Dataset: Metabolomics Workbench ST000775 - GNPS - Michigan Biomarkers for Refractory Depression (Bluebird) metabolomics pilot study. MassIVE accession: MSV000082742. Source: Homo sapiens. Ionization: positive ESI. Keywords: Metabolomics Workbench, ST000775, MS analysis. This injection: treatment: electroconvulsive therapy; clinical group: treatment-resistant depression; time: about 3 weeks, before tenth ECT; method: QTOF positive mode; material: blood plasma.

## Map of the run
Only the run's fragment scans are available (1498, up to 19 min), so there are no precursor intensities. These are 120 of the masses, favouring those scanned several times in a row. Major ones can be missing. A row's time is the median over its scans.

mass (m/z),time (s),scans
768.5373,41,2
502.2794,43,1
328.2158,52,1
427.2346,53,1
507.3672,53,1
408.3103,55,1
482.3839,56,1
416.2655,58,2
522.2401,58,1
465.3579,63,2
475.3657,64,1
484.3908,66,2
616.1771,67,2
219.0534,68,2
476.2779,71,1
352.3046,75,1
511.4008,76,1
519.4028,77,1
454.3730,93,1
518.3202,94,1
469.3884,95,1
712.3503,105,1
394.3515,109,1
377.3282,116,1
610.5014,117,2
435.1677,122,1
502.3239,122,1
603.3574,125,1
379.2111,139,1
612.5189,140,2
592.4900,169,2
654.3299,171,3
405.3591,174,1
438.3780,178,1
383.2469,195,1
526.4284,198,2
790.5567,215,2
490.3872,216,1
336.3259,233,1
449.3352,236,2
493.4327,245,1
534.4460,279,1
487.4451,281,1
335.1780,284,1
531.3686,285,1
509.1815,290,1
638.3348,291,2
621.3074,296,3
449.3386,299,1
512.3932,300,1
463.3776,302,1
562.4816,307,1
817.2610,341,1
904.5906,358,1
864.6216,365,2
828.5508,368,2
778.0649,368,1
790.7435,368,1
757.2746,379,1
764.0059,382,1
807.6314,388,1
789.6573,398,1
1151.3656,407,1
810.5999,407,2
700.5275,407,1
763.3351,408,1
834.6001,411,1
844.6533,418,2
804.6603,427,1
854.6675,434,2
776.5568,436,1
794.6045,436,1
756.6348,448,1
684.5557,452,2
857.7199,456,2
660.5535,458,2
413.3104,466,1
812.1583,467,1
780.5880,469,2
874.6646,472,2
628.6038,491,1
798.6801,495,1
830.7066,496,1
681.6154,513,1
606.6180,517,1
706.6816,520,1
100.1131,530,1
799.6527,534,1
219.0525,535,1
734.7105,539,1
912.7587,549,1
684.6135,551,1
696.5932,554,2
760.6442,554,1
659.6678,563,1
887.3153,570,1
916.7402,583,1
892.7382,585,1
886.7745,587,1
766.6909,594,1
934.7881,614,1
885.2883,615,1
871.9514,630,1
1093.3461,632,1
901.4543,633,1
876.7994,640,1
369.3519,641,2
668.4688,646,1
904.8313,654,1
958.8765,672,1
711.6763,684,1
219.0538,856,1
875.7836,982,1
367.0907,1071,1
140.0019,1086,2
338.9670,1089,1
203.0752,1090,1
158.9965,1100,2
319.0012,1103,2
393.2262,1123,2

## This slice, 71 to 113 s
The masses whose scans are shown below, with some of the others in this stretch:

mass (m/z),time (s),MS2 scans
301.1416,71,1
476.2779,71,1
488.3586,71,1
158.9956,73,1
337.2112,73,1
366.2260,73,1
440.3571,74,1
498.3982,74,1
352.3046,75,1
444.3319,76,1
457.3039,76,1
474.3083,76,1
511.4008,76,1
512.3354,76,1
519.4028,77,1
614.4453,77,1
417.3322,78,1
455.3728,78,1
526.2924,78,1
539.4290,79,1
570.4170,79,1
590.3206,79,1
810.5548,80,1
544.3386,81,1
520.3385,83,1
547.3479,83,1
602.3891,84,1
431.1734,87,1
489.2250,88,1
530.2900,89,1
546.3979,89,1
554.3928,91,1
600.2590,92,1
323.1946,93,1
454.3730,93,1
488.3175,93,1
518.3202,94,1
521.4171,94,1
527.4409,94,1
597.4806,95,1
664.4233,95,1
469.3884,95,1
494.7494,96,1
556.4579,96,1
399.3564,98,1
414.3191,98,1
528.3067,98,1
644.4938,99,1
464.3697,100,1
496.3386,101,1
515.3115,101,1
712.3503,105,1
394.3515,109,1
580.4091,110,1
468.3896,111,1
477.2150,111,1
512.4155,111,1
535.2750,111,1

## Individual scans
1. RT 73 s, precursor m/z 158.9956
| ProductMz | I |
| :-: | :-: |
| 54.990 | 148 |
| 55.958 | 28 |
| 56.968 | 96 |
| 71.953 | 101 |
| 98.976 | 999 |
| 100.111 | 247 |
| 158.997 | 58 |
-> Reads as inorganic or metal-containing ion. Confidence 0.80.

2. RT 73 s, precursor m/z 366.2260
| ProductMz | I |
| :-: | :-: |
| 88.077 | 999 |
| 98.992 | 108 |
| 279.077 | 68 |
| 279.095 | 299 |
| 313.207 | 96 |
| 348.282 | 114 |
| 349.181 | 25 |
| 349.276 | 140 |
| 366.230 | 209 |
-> Formula candidates: C20H32NO5+ 0.08. Small ions: 88.077 C4H10NO+.

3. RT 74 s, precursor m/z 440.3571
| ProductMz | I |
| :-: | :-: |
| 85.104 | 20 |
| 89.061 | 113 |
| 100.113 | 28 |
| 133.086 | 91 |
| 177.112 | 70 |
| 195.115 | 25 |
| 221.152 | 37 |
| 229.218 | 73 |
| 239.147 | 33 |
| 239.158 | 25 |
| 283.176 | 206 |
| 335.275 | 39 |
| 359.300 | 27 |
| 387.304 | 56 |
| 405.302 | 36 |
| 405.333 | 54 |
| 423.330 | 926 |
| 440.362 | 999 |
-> Tentatively CCCCCCCCCCOCCOCCOCCOCCOCCOCCO or a related isomer (C22H46O7, [M+NH4]+). Confidence 0.58. Class: Organooxygen compounds.
Peaks: 440.362: precursor | 423.330: C22H47O7+ (loss of NH3) | 283.176: C12H27O7+ | 229.218: C14H29O2+ | 177.112: C8H17O4+ | 133.086: C6H13O3+ | 89.061: C4H9O2+

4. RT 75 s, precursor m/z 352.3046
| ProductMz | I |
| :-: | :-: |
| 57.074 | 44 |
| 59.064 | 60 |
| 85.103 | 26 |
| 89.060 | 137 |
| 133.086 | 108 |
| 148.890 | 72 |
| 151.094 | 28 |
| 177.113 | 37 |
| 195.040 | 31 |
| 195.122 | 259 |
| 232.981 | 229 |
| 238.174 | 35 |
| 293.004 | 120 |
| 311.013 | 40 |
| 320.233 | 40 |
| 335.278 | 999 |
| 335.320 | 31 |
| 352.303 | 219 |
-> Tentative composition C18H42NO5+. The call may need more than this one scan. Confidence 0.54.
Peaks: 352.303: precursor | 335.278: C18H39O5+ (loss of NH3) | 195.122: C8H19O5+
Ranked candidates for C18H38O5 [M+NH4]+: 2-[2-[2-(2-decoxyethoxy)ethoxy]ethoxy]ethanol, CCCCCCCCCCOCCOCCOCCOCCO: 0.14 | 2-[2-[2-(2-decan-2-yloxyethoxy)ethoxy]ethoxy]ethanol, CCCCCCCCC(C)OCCOCCOCCOCCO: 0.08 | none of these: 0.78

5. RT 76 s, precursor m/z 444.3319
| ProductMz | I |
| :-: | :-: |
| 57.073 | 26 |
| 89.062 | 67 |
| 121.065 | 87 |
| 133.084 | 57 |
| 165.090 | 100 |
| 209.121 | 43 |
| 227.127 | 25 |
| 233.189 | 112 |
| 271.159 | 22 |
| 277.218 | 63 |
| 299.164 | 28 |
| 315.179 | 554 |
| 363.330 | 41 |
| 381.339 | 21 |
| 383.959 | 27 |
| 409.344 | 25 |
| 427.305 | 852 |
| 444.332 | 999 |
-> [M+NH4]+ of C24H42O6, probably CC(C)(C)CC(C)(C)c1ccc(OCCOCCOCCOCCOCCO)cc1. Confidence 0.76. Class: Benzene and substituted derivatives.
Peaks: 444.332: precursor | 427.305: C24H43O6+ (loss of NH3) | 315.179: C16H27O6+ | 233.189: C16H25O+ | 165.090: C10H13O2+ | 121.065: C8H9O+
Ranked candidates for C24H42O6 [M+NH4]+: CC(C)(C)CC(C)(C)c1ccc(OCCOCCOCCOCCOCCO)cc1: 0.76 | none of these: 0.24

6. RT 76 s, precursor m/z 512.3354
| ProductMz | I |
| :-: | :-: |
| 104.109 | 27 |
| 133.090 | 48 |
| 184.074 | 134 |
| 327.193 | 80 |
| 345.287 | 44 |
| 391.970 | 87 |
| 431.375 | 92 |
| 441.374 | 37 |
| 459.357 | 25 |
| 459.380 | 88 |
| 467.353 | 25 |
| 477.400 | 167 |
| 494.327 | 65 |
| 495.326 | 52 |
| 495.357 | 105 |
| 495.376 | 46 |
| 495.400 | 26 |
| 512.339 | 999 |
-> The ion is C24H51NO8P+. This scan alone may not settle the call.

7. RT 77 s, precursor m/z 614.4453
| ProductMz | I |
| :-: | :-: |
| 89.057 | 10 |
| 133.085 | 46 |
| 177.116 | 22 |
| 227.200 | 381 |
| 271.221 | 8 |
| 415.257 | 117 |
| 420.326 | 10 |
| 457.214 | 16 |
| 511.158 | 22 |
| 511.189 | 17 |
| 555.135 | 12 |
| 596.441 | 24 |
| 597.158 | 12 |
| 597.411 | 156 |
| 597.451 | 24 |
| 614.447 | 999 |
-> [M+NH4]+ of C30H60O11; probably CCCCCCCCCCCC(=O)OCCOCCOCCOCCOCCOCCOCCOCCOCCO or a near isomer. Confidence 0.74. Class: Fatty Acyls.
Peaks: 614.447: precursor | 596.441: C30H62NO10+ (loss of H2O) | 415.257: C18H39O10+ | 227.200: C14H27O2+ | 133.085: C6H13O3+

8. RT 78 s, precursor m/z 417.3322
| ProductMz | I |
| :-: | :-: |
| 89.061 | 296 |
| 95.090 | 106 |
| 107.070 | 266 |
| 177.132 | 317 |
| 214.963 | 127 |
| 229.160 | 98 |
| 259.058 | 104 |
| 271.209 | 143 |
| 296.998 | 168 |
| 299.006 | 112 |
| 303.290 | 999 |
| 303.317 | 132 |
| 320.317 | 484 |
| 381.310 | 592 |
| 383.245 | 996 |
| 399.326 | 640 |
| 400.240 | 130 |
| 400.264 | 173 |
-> Small ions: 107.070 C4H11O3+, 89.061 C4H9O2+.

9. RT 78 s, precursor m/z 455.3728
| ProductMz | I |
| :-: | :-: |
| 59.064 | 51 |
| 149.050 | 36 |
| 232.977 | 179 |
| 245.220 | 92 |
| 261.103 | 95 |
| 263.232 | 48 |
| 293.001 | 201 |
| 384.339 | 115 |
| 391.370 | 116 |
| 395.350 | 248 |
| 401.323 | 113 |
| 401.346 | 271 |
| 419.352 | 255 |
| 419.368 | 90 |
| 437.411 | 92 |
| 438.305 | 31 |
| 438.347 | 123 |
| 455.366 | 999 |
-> Neutral losses: NH3 to 438.347, 2 H2O to 419.352.

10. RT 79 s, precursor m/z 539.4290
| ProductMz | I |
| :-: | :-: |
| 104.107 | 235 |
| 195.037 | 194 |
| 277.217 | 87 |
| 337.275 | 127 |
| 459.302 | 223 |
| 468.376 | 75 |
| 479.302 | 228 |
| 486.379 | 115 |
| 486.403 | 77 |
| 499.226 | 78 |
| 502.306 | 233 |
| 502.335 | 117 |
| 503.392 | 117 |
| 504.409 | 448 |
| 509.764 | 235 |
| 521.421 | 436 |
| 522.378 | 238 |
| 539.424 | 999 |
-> Neutral losses: H2O to 521.421. Small ions: 104.107 C5H14NO+.

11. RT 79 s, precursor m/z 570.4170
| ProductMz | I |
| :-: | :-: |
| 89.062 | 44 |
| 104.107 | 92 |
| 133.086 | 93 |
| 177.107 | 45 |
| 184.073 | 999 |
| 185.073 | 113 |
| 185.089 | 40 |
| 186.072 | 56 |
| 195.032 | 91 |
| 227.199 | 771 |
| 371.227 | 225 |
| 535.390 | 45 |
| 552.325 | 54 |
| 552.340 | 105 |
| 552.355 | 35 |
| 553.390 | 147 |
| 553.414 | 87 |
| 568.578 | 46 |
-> Neutral losses: NH3 to 553.390. Small ions: 104.107 C5H14NO+.

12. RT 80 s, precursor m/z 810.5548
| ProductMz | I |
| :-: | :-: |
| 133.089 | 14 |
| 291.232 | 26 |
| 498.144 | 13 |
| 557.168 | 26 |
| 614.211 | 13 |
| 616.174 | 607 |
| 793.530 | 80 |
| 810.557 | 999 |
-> Ion C41H80NO14+, likely [M+NH4]+ of C41H76O14; structure open.

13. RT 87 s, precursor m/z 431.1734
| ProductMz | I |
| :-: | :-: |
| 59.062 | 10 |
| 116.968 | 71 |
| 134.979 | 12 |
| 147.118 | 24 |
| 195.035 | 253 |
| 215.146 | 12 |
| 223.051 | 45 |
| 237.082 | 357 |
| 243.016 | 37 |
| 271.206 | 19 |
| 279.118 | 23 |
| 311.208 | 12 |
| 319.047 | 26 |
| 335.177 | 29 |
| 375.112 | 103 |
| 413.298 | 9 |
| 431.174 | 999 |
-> Neutral losses: C4H8 to 375.112. Small ions: 147.118 C11H15+.

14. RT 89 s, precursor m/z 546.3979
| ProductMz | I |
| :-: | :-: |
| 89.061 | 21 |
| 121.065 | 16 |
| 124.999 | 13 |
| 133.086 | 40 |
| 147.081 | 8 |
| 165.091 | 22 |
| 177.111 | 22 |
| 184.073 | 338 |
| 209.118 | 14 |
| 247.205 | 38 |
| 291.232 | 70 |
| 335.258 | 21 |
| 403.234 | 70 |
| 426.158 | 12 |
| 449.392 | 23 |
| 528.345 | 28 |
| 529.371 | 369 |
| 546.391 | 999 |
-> Neutral losses: NH3 to 529.371. Small ions: 89.061 C4H9O2+.

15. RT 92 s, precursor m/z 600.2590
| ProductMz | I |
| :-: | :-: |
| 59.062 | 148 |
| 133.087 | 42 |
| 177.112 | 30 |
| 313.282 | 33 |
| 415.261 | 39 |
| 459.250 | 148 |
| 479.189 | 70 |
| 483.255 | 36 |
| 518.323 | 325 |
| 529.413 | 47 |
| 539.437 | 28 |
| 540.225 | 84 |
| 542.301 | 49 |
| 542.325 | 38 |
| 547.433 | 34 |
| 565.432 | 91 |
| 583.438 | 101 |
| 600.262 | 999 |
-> Small ions: 133.087 C6H13O3+.

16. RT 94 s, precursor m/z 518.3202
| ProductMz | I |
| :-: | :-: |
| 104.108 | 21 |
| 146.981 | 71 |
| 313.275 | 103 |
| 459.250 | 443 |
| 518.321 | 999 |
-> Tentatively the lipid LPC 16:0 (C24H50NO7P, [M+Na]+). Confidence 0.63.
Peaks: 518.321: precursor | 459.250: C21H41NaO7P+ (loss of C3H9N) | 313.275: C19H37O3+ | 146.981: C2H5NaO4P+ | 104.108: C5H14NO+

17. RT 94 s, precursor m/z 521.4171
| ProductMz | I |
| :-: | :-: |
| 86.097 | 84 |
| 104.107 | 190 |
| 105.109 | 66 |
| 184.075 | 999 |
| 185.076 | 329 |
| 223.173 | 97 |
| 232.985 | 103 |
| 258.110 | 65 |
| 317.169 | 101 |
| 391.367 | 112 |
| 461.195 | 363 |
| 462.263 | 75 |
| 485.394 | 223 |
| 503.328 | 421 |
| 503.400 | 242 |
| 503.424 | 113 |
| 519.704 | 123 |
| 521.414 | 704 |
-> Small ions: 104.107 C5H14NO+, 86.097 C5H12N+.

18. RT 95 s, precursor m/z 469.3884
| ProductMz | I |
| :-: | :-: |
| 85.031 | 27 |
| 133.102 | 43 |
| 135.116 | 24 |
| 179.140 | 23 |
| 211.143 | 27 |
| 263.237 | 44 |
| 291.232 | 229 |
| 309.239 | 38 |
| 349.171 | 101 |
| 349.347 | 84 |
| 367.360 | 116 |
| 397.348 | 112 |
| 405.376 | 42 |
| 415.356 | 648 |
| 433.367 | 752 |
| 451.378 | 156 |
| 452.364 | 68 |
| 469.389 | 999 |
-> Ion C28H53O5+, likely [M+H]+ of C28H52O5; structure open. Confidence 0.86.
Peaks: 469.389: precursor | 451.378: C28H51O4+ (loss of H2O) | 433.367: C28H49O3+ (loss of 2 H2O) | 415.356: C28H47O2+ (loss of 3 H2O) | 397.348: C28H45O+ | 367.360: C24H47O2+ | 349.347: C24H45O+ | 263.237: C18H31O+ | 133.102: C10H13+

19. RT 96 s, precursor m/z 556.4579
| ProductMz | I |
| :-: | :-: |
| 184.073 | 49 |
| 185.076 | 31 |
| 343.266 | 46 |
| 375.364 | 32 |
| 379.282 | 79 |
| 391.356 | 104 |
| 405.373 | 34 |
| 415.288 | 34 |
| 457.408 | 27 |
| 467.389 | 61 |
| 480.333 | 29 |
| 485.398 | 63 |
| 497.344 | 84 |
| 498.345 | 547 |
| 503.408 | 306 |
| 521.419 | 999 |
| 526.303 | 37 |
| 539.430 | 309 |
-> Tentative composition C32H62NO6+. Confidence 0.59.
Peaks: 539.430: C32H59O6+ (loss of NH3) | 521.419: C32H57O5+ (loss of H2O + NH3) | 503.408: C32H55O4+ (loss of 2 H2O + NH3) | 485.398: C32H53O3+ | 467.389: C32H51O2+ | 391.356: C26H47O2+
Ranked candidates for C32H58O6 [M+NH4]+: 13,20-dioxodotriacontanedioic acid, O=C(O)CCCCCCCCCCCC(=O)CCCCCCC(=O)CCCCCCCCCCCC(=O)O: 0.34 | none of these: 0.66

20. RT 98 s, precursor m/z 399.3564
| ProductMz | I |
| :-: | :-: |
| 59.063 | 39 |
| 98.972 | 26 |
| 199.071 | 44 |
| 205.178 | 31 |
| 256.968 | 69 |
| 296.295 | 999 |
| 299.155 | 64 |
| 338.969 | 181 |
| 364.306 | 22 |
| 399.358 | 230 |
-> [M+H]+ of C23H46N2O3; probably pendecamaine, CCCCCCCCCCCCCCCC(=O)NCCC[N+](C)(C)CC(=O)[O-] or a near isomer. Confidence 0.77. Class: Carboxylic acids and derivatives.
Peaks: 399.358: precursor | 296.295: C19H38NO+

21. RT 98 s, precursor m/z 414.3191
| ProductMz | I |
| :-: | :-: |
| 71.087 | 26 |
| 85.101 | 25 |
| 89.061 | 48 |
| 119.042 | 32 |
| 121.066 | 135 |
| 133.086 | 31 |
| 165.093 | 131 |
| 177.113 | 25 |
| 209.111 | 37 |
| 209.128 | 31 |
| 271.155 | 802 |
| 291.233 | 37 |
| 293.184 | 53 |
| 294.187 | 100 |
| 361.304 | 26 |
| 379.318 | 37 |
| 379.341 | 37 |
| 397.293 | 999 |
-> Tentatively CCCCCCC(C)(C)c1ccc(OCCOCCOCCOCCO)cc1 or a related isomer (C23H40O5, [M+NH4]+). Confidence 0.51.
Peaks: 397.293: C23H41O5+ (loss of NH3) | 271.155: C14H23O5+ | 121.066: C8H9O+
Ranked candidates for C23H40O5 [M+NH4]+: CCCCCCC(C)(C)c1ccc(OCCOCCOCCOCCO)cc1: 0.43 | nonoxynol 4, CCCCCCCCCc1ccc(OCCOCCOCCOCCO)cc1: 0.14 | CCCCCC(C)(CC)c1ccc(OCCOCCOCCOCCO)cc1: 0.03 | none of these: 0.40

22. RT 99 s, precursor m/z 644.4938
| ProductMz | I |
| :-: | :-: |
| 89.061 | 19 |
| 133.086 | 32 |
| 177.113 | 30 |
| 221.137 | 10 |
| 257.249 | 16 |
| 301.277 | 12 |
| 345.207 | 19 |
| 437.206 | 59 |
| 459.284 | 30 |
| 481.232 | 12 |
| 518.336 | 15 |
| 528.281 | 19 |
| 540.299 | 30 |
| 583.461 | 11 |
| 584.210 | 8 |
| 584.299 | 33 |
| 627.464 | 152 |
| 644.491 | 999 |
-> Tentative composition C32H70NO11+.

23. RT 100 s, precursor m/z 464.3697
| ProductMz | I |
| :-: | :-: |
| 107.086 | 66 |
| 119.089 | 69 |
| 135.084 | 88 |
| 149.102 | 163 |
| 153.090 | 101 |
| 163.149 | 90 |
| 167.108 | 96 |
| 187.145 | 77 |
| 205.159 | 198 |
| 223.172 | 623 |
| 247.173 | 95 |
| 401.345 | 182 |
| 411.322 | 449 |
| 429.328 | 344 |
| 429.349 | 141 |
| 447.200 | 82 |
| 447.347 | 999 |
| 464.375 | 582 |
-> Tentative composition C28H50NO4+. This scan alone may not settle the call.

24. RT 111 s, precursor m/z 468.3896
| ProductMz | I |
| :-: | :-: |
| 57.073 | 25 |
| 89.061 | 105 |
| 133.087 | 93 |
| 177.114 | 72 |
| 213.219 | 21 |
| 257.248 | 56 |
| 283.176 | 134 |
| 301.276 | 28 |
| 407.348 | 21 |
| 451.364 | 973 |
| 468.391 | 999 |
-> Tentatively Hexaethylene glycol monododecyl ether, CCCCCCCCCCCCOCCOCCOCCOCCOCCOCCO or a related isomer (C24H50O7, [M+NH4]+). Confidence 0.69. Class: Organooxygen compounds.
Peaks: 468.391: precursor | 451.364: C24H51O7+ (loss of NH3) | 283.176: C12H27O7+ | 257.248: C16H33O2+

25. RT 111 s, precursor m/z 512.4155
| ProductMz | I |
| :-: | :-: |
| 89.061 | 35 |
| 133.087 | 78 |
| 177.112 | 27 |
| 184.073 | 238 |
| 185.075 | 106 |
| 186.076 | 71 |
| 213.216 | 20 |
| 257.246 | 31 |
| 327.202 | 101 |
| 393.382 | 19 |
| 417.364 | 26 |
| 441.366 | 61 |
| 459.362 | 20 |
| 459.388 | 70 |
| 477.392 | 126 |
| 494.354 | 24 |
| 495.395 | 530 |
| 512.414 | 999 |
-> Formula candidates: C30H55N3NaO2+ 0.11.

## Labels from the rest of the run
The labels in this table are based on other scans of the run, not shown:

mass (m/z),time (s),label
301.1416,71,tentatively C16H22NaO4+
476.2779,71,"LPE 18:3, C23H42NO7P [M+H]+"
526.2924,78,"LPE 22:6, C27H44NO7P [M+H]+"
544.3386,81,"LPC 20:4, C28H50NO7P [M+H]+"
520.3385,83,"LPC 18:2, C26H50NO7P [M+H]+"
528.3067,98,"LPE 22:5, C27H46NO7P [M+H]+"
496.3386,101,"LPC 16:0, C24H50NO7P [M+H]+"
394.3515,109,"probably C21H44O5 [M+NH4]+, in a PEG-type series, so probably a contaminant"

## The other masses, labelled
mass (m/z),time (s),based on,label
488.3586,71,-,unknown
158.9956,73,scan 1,probably an inorganic or metal-containing ion
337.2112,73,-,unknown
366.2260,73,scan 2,unknown
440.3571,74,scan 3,"tentatively CCCCCCCCCCOCCOCCOCCOCCOCCOCCO or an isomer, C22H46O7 [M+NH4]+, usually a lab contaminant"
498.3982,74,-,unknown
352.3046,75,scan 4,tentatively C18H42NO5+
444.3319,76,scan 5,"likely CC(C)(C)CC(C)(C)c1ccc(OCCOCCOCCOCCOCCO)cc1, C24H42O6 [M+NH4]+, usually a lab contaminant"
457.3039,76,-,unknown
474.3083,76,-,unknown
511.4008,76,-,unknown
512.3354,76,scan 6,probably C24H51NO8P+
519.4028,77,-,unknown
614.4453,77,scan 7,"likely CCCCCCCCCCCC(=O)OCCOCCOCCOCCOCCOCCOCCOCCOCCO or an isomer, C30H60O11 [M+NH4]+, usually a lab contaminant"
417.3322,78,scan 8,unknown
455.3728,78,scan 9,unknown
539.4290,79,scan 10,unknown
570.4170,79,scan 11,unknown
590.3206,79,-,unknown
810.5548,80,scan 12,probably C41H76O14 [M+NH4]+
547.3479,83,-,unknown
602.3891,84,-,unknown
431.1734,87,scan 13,unknown
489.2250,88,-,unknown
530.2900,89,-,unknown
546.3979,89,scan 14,unknown
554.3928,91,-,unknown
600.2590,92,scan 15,unknown
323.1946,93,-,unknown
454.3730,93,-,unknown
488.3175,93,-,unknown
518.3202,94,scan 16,"tentatively LPC 16:0, C24H50NO7P [M+Na]+"
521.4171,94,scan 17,unknown
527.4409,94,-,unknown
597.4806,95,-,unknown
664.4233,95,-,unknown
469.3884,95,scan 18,probably C28H52O5 [M+H]+
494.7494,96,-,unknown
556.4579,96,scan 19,tentatively C32H62NO6+
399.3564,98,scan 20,"likely pendecamaine or an isomer, C23H46N2O3 [M+H]+, usually a lab contaminant"
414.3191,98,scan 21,"tentatively CCCCCCC(C)(C)c1ccc(OCCOCCOCCOCCO)cc1 or an isomer, C23H40O5 [M+NH4]+, usually a lab contaminant"
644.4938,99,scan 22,tentatively C32H70NO11+
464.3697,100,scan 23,tentatively C28H50NO4+
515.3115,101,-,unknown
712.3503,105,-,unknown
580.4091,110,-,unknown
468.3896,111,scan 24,"tentatively Hexaethylene glycol monododecyl ether or an isomer, C24H50O7 [M+NH4]+, usually a lab contaminant"
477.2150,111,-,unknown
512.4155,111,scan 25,unknown
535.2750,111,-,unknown